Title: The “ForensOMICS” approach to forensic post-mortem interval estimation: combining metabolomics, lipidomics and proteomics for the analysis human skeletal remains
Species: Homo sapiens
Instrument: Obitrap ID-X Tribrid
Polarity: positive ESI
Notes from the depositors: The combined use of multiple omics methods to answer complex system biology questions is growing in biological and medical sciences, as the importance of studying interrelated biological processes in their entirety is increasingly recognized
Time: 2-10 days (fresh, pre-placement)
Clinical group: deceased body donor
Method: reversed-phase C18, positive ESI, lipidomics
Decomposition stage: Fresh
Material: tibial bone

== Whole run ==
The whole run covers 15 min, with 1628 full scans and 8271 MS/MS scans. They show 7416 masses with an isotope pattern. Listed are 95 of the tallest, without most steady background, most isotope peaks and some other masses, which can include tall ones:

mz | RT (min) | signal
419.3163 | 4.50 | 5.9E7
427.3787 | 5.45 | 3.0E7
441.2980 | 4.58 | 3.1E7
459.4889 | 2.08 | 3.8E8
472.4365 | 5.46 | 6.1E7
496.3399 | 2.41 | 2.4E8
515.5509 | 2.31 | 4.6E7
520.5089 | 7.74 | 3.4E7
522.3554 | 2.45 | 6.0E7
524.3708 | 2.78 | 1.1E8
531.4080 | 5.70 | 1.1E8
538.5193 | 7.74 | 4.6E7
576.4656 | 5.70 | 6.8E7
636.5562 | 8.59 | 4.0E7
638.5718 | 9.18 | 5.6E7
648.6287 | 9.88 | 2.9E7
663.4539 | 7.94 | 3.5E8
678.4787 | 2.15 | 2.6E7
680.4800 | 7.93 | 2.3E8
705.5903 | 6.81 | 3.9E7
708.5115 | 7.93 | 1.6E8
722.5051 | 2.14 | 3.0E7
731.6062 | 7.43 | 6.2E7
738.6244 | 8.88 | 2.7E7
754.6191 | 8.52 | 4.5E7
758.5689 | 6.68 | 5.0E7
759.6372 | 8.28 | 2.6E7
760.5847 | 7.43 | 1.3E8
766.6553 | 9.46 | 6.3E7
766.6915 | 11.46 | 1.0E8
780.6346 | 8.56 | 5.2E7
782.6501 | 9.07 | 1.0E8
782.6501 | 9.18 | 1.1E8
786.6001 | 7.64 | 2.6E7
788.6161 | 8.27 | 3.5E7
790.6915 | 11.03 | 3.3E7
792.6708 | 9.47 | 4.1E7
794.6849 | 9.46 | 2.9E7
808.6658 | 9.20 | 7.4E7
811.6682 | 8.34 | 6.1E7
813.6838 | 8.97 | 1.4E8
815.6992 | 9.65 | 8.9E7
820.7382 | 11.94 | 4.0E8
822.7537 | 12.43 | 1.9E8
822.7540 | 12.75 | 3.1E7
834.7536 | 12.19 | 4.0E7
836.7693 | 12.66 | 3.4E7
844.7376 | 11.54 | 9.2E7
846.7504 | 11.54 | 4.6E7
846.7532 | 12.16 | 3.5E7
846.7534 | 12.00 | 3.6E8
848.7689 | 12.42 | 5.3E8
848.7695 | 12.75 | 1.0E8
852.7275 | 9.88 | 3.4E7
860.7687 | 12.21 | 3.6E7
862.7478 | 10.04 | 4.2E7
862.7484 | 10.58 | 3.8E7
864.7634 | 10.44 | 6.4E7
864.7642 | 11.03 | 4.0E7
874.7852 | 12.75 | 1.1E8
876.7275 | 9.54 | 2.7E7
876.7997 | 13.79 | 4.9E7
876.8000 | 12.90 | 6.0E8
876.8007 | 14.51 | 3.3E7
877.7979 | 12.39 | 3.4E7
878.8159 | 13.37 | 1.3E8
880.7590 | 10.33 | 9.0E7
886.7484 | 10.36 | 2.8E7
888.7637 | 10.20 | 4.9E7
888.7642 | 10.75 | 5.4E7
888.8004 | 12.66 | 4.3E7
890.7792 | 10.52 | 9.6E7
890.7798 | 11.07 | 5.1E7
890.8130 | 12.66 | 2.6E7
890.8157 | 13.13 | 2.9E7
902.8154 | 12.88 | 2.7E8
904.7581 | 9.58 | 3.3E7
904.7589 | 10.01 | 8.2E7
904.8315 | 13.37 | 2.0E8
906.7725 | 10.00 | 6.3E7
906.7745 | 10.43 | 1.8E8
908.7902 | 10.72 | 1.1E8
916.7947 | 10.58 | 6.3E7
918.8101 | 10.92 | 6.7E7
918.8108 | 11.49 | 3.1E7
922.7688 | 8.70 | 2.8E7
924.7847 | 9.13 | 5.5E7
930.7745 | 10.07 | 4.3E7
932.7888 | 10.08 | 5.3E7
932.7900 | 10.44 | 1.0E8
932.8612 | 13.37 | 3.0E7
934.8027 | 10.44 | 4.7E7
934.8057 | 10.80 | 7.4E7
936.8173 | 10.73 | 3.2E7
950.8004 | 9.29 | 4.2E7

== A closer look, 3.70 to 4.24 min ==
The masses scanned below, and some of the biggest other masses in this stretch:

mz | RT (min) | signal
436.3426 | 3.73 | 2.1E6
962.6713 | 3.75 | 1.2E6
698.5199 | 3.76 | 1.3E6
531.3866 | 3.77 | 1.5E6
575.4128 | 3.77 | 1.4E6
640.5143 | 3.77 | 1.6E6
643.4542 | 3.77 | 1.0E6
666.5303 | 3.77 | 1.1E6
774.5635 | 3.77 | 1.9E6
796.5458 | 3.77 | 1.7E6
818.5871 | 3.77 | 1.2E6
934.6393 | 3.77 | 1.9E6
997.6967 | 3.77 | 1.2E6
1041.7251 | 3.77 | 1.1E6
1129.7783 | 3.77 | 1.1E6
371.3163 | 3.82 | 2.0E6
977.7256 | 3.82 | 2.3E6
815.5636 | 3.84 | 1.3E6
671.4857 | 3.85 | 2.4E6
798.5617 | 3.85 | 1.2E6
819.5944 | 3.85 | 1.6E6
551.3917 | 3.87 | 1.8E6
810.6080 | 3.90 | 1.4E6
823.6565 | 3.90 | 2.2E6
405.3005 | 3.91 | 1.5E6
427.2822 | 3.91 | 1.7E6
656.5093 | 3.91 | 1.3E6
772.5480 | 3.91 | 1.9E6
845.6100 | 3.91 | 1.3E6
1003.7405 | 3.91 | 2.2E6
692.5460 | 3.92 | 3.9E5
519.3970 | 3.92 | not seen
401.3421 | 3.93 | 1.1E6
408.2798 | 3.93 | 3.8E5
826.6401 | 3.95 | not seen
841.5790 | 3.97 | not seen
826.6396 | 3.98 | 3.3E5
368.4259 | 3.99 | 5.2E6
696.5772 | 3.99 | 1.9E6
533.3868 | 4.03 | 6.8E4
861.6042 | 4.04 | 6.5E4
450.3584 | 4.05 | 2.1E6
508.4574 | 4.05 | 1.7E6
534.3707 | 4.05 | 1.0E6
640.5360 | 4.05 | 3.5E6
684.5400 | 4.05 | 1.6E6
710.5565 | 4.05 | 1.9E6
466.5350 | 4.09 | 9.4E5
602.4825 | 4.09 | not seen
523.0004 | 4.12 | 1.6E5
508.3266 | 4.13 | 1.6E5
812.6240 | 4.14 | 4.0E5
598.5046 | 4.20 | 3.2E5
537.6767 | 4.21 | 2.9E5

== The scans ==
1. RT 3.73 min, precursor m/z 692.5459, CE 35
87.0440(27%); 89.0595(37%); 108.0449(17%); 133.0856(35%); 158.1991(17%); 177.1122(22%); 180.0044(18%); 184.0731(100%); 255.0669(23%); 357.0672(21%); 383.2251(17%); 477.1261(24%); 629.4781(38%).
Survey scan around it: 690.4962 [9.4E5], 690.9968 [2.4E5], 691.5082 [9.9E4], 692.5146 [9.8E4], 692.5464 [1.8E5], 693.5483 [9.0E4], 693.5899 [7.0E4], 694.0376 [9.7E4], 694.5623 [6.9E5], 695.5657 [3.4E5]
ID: By mass alone: 108.0449 C6H6NO+, 89.0595 C4H9O2+, 87.0440 C4H7O2+. Possible markers: 89.0595 (polyethylene glycol unit).

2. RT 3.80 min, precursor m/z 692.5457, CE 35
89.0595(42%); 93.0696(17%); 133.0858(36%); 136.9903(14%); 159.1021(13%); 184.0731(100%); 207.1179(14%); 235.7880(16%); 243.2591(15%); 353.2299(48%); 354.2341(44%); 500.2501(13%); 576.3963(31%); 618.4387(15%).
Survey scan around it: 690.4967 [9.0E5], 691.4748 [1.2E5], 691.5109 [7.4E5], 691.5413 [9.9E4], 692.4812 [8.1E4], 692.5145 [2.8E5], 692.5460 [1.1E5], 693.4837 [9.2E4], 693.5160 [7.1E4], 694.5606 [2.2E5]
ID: By mass alone: 93.0696 C7H9+, 89.0595 C4H9O2+. Possible markers: 89.0595 (polyethylene glycol unit). The spectrum may be mixed.

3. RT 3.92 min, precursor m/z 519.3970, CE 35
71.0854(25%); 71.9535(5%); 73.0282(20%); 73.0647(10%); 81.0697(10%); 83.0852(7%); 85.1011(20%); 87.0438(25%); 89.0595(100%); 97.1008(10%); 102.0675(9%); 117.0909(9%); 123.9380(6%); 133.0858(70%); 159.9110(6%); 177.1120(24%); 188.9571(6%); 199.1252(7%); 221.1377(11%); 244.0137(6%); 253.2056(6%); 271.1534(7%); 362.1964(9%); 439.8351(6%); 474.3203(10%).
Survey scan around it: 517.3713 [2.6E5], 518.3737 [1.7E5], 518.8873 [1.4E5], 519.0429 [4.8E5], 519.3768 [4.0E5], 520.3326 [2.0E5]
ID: By mass alone: 117.0909 C6H13O2+, 97.1008 C7H13+, 89.0595 C4H9O2+, 87.0438 C4H7O2+, 85.1011 C6H13+, 83.0852 C6H11+, 81.0697 C6H9+, 73.0647 C4H9O+, 73.0282 C3H5O2+, 71.0854 C5H11+. Possible markers: 89.0595 (polyethylene glycol unit).

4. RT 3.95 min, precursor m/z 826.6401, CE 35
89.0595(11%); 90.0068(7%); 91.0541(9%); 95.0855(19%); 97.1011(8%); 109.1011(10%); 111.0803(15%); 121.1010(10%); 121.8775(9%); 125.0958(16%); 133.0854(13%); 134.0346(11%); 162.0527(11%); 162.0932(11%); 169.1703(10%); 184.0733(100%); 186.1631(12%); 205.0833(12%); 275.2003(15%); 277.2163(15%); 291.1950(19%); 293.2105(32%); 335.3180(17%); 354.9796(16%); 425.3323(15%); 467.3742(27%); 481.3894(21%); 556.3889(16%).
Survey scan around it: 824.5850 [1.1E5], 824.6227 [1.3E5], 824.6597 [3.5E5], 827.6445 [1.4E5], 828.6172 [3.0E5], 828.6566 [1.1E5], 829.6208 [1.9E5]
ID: By mass alone: 125.0958 C8H13O+, 121.1010 C9H13+, 111.0803 C7H11O+, 109.1011 C8H13+, 97.1011 C7H13+, 95.0855 C7H11+, 91.0541 C7H7+, 89.0595 C4H9O2+.

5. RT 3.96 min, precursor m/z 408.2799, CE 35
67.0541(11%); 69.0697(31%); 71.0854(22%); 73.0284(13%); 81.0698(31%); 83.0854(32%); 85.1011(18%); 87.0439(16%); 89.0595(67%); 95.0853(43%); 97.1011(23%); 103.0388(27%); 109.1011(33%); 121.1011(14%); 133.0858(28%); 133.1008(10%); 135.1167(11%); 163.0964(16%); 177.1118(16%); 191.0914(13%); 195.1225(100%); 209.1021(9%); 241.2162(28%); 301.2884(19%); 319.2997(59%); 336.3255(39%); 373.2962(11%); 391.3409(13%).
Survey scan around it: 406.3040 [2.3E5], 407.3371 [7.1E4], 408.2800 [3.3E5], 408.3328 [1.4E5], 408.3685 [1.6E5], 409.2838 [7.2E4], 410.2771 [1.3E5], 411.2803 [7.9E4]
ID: By mass alone: 163.0964 C7H15O4+, 135.1167 C10H15+, 121.1011 C9H13+, 109.1011 C8H13+, 103.0388 C4H7O3+, 97.1011 C7H13+, 95.0853 C7H11+, 89.0595 C4H9O2+, 87.0439 C4H7O2+, 85.1011 C6H13+, 83.0854 C6H11+, 81.0698 C6H9+, 73.0284 C3H5O2+, 71.0854 C5H11+, 69.0697 C5H9+, 67.0541 C5H7+. Possible markers: 89.0595 (polyethylene glycol unit).

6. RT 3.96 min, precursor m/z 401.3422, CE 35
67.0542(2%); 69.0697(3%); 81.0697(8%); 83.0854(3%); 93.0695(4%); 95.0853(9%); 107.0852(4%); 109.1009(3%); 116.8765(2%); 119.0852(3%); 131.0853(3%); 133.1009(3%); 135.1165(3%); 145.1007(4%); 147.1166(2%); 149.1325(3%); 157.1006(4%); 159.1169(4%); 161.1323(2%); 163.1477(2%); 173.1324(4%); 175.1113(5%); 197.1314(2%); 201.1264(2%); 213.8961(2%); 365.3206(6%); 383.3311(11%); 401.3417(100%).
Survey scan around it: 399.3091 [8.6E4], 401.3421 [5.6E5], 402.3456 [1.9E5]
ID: [M+H]+ of C27H44O2; probably 7-Oxocholesterol, CC(C)CCCC(C)C1CCC2C3C(=O)C=C4CC(O)CCC4(C)C3CCC12C or a near isomer. Class: Steroids and steroid derivatives.
Annotated peaks:
- 401.3417: C27H45O2+ precursor
- 383.3311: C27H43O+ loss of H2O
- 365.3206: C27H41+ loss of 2 H2O
- 201.1264: C14H17O+
- 197.1314: C15H17+
- 175.1113: C12H15O+
- 173.1324: C13H17+
- 163.1477: C12H19+
- 161.1323: C12H17+
- 159.1169: C12H15+
- 157.1006: C12H13+
- 149.1325: C11H17+
- 147.1166: C11H15+
- 145.1007: C11H13+
- 135.1165: C10H15+
- 131.0853: C10H11+
- 119.0852: C9H11+
- 109.1009: C8H13+
- 107.0852: C8H11+
- 95.0853: C7H11+
- 93.0695: C7H9+
- 83.0854: C6H11+
- 81.0697: C6H9+
- 69.0697: C5H9+
- 67.0542: C5H7+
Ranked candidates for C27H44O2 [M+H]+:
- 7-Oxocholesterol, CC(C)CCCC(C)C1CCC2C3C(=O)C=C4CC(O)CCC4(C)C3CCC12C (44%)
- CC(C)CCCC(C)C1CCC2C3C(=O)C4OC45CCCCC5(C)C3CCC12C (6%)
- 7-Dehydrocholesterol 5,6-oxide, CC(C)CCCC(C)C1CCC2C3=CC4OC45CC(O)CCC5(C)C3CCC21C (4%)
- none of these (46%)

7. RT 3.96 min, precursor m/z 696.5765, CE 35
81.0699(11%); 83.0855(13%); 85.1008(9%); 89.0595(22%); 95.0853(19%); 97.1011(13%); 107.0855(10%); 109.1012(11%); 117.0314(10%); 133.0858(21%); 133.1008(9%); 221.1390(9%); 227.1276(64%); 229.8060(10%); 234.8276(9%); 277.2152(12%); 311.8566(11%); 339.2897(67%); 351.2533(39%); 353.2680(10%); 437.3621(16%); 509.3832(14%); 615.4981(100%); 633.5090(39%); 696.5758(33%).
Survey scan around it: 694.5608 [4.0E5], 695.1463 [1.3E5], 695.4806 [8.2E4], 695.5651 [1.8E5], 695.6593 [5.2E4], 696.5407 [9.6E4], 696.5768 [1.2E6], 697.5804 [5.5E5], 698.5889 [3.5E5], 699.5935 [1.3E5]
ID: Ion C41H78NO7+, likely [M+NH4]+ of C41H74O7; structure open.
Annotated peaks:
- 696.5758: C41H78NO7+ precursor
- 633.5090: C39H69O6+
- 615.4981: C39H67O5+
- 509.3832: C30H53O6+
- 437.3621: C27H49O4+
- 353.2680: C21H37O4+
- 351.2533: C21H35O4+
- 339.2897: C21H39O3+
- 277.2152: C18H29O2+
- 227.1276: C12H19O4+
- 109.1012: C8H13+
- 107.0855: C8H11+
- 97.1011: C7H13+
- 95.0853: C7H11+
- 85.1008: C6H13+
- 83.0855: C6H11+
- 81.0699: C6H9+

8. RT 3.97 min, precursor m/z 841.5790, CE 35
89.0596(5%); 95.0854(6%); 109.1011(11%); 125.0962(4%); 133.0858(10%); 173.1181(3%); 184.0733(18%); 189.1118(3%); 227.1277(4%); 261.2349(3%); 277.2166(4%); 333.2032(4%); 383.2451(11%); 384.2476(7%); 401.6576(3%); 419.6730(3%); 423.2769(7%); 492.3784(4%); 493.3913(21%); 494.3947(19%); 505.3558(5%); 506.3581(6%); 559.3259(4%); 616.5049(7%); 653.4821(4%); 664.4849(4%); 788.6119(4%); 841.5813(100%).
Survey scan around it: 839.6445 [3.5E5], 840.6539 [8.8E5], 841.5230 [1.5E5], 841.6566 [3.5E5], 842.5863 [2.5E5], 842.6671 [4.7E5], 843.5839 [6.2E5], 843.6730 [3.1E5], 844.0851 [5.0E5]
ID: By mass alone: 125.0962 C8H13O+, 109.1011 C8H13+, 95.0854 C7H11+, 89.0596 C4H9O2+. Possible markers: 89.0596 (polyethylene glycol unit).

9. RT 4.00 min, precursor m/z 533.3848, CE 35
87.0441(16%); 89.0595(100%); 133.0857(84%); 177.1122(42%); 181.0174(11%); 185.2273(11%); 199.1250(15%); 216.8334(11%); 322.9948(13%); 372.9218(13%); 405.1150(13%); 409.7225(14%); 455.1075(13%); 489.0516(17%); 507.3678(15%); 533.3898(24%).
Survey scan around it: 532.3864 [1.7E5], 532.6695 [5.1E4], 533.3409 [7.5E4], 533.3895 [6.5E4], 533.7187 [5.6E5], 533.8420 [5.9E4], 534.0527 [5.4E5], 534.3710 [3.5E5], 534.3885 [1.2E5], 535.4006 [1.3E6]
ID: By mass alone: 89.0595 C4H9O2+, 87.0441 C4H7O2+. Possible markers: 89.0595 (polyethylene glycol unit). The spectrum may be mixed.

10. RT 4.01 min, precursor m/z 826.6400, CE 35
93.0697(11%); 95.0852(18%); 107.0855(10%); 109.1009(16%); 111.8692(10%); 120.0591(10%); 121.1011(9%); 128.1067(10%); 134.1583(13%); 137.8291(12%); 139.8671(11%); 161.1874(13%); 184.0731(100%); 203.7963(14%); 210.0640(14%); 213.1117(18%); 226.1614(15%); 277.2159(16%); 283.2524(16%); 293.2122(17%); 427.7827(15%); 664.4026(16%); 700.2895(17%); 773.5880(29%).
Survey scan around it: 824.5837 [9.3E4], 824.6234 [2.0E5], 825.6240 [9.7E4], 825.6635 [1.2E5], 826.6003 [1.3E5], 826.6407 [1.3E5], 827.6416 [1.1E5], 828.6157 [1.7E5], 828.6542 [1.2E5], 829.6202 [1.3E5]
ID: By mass alone: 128.1067 C7H14NO+, 121.1011 C9H13+, 109.1009 C8H13+, 107.0855 C8H11+, 95.0852 C7H11+, 93.0697 C7H9+. The spectrum may be mixed.

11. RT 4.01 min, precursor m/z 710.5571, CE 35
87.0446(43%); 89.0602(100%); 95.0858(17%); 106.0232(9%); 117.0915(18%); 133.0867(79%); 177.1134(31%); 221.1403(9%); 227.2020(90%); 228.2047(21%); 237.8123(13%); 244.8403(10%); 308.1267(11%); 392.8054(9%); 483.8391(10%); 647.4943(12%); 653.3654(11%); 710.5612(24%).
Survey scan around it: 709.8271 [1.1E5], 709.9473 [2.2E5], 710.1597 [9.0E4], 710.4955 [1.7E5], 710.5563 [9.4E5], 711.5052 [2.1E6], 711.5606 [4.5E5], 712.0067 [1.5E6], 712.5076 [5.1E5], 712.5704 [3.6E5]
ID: Tentative composition C41H76NO8+. This scan alone may not settle the call.

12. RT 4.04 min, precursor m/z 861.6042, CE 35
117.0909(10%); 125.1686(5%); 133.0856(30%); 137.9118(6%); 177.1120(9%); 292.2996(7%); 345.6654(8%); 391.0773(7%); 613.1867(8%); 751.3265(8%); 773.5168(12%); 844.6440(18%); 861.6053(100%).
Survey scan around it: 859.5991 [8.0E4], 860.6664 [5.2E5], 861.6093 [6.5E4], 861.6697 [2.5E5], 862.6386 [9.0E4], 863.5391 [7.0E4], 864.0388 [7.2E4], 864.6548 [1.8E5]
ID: By mass alone: 117.0909 C6H13O2+. The spectrum may be mixed.

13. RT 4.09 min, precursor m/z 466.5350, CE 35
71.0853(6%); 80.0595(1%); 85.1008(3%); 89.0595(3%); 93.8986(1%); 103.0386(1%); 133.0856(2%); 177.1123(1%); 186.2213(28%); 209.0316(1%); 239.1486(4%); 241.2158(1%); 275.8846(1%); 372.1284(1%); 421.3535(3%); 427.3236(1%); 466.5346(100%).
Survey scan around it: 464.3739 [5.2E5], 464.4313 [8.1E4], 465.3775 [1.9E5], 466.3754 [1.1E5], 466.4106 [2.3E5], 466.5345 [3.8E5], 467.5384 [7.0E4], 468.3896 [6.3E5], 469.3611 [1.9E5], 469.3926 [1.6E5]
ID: By mass alone: 89.0595 C4H9O2+, 85.1008 C6H13+, 71.0853 C5H11+. Formula candidates: C32H68N+, score 0.31.

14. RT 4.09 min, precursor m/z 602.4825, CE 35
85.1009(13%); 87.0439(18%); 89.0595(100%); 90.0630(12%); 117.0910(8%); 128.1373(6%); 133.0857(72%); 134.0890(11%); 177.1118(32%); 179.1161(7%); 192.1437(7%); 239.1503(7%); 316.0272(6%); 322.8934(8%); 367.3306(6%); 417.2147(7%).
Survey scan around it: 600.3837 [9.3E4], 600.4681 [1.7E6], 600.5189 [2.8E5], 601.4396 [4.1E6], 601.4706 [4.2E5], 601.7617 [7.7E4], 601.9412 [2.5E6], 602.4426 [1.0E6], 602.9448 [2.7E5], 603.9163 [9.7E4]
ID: By mass alone: 117.0910 C6H13O2+, 89.0595 C4H9O2+, 87.0439 C4H7O2+, 85.1009 C6H13+. Possible markers: 89.0595 (polyethylene glycol unit).

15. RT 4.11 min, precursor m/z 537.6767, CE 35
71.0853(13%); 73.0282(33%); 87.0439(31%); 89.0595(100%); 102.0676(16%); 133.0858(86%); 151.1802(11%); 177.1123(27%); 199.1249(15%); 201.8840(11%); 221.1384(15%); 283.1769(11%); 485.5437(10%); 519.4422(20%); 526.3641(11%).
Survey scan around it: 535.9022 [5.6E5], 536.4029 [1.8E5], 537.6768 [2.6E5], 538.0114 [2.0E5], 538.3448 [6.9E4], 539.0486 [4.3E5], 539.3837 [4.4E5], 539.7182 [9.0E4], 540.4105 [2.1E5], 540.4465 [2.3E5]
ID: By mass alone: 89.0595 C4H9O2+, 87.0439 C4H7O2+, 73.0282 C3H5O2+, 71.0853 C5H11+. Possible markers: 89.0595 (polyethylene glycol unit).

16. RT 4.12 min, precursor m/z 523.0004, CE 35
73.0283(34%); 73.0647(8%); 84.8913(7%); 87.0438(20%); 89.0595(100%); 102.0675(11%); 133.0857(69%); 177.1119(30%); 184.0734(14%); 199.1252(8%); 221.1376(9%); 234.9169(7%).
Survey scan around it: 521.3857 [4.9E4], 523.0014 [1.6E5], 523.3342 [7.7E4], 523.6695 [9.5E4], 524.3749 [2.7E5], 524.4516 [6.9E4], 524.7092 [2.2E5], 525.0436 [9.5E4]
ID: By mass alone: 89.0595 C4H9O2+, 87.0438 C4H7O2+, 73.0647 C4H9O+, 73.0283 C3H5O2+. Possible markers: 89.0595 (polyethylene glycol unit).

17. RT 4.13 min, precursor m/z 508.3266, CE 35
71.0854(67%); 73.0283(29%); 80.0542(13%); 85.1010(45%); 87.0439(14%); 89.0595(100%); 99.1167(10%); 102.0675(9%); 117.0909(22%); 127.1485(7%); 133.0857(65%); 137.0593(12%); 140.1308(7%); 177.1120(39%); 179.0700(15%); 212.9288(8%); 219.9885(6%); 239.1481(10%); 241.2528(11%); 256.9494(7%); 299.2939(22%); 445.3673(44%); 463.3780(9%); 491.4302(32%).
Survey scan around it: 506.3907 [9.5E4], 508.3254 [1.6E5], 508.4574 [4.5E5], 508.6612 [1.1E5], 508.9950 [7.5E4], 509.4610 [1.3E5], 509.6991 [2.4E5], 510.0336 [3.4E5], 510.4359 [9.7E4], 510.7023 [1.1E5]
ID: Tentative composition C28H46NO7+. This spectrum alone may not be enough to confirm it. The spectrum may be mixed.
Annotated peaks:
- 299.2939: C19H39O2+
- 241.2528: C16H33O+
- 239.1481: C10H23O6+
- 179.0700: C10H11O3+
- 137.0593: C8H9O2+
- 127.1485: C9H19+
- 117.0909: C6H13O2+
- 99.1167: C7H15+
- 87.0439: C4H7O2+
- 85.1010: C6H13+
- 73.0283: C3H5O2+
- 71.0854: C5H11+

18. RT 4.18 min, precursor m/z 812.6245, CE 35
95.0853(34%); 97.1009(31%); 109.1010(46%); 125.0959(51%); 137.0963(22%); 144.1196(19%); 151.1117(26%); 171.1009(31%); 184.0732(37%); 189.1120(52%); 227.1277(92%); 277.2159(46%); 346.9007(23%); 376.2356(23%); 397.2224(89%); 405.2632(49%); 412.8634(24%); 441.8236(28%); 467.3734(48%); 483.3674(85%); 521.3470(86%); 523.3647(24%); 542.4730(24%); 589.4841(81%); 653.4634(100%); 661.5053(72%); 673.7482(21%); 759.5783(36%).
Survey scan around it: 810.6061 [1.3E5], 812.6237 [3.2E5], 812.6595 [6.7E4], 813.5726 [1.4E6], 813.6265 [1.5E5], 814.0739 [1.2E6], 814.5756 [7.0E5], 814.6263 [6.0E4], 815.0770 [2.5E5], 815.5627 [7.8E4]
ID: By mass alone: 151.1117 C10H15O+, 137.0963 C9H13O+, 125.0959 C8H13O+, 109.1010 C8H13+, 97.1009 C7H13+, 95.0853 C7H11+.

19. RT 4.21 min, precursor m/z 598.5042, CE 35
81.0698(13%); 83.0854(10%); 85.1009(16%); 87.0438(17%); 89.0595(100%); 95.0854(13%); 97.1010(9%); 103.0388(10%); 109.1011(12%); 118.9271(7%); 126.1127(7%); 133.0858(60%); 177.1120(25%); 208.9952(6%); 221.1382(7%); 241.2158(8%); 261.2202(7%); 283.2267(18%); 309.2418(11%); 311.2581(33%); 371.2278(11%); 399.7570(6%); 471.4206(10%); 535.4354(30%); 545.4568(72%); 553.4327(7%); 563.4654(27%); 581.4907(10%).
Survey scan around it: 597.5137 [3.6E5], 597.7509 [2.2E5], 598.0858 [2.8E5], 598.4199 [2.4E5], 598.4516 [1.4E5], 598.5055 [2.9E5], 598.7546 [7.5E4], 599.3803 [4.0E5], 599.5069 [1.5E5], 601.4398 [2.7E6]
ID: By mass alone: 109.1011 C8H13+, 103.0388 C4H7O3+, 97.1010 C7H13+, 95.0854 C7H11+, 89.0595 C4H9O2+, 87.0438 C4H7O2+, 85.1009 C6H13+, 83.0854 C6H11+, 81.0698 C6H9+. Possible markers: 89.0595 (polyethylene glycol unit). The spectrum may be mixed.

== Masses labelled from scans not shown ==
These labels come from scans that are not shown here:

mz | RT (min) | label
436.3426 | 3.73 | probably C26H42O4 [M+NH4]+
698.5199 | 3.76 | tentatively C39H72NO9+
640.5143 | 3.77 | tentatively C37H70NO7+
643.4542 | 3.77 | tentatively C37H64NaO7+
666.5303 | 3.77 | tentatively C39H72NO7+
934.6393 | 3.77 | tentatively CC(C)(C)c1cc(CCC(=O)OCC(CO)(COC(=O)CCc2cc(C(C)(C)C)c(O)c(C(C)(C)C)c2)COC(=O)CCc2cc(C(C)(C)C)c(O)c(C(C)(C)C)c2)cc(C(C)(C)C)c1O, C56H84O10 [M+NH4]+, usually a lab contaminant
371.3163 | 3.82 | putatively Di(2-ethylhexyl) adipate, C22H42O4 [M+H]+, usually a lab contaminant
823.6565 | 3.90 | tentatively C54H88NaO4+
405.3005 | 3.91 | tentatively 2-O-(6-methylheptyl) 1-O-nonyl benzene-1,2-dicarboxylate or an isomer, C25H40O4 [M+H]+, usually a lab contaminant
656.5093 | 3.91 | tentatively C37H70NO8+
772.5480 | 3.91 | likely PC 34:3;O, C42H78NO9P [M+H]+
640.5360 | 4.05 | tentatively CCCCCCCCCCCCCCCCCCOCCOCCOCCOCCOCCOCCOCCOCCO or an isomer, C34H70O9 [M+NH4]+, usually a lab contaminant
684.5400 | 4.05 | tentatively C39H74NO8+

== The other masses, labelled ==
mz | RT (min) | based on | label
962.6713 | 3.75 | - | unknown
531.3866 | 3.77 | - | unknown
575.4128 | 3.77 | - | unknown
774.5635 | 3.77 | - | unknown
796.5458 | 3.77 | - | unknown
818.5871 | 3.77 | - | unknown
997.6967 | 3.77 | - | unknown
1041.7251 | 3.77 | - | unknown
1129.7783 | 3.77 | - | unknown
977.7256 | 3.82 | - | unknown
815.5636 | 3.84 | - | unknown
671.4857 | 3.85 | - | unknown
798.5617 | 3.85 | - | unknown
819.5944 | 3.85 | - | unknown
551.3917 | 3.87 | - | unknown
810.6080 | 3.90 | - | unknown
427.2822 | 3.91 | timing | probably [M+Na]+ of the molecule that gives 405.3005 (C25H40O4), usually a lab contaminant
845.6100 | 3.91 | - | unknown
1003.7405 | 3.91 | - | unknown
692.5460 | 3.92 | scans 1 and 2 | unknown
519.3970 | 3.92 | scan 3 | unknown
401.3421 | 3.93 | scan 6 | likely 7-Oxocholesterol or an isomer, C27H44O2 [M+H]+
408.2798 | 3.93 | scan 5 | unknown
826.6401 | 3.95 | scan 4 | unknown
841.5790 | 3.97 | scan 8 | unknown
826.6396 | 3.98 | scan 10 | unknown
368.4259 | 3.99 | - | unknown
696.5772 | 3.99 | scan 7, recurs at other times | probably C41H74O7 [M+NH4]+ (perhaps background, or a peak's tail)
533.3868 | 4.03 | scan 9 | unknown
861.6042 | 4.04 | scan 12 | unknown
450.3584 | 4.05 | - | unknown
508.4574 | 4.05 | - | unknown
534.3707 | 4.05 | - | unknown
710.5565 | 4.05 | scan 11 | tentatively C41H76NO8+
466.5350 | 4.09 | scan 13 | unknown
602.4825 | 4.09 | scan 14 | unknown
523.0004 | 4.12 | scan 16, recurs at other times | unknown (perhaps background, or a peak's tail)
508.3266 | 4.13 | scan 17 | tentatively C28H46NO7+ (the spectrum may be mixed)
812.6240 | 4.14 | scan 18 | unknown
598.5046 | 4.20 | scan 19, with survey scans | probably an isotope peak of 596.5096
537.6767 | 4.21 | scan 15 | unknown

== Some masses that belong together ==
- At 3.91 min, 2 masses probably come from one molecule, tentatively 2-O-(6-methylheptyl) 1-O-nonyl benzene-1,2-dicarboxylate or an isomer (C25H40O4), usually a lab contaminant: 405.3005 [M+H]+ and 427.2822 [M+Na]+.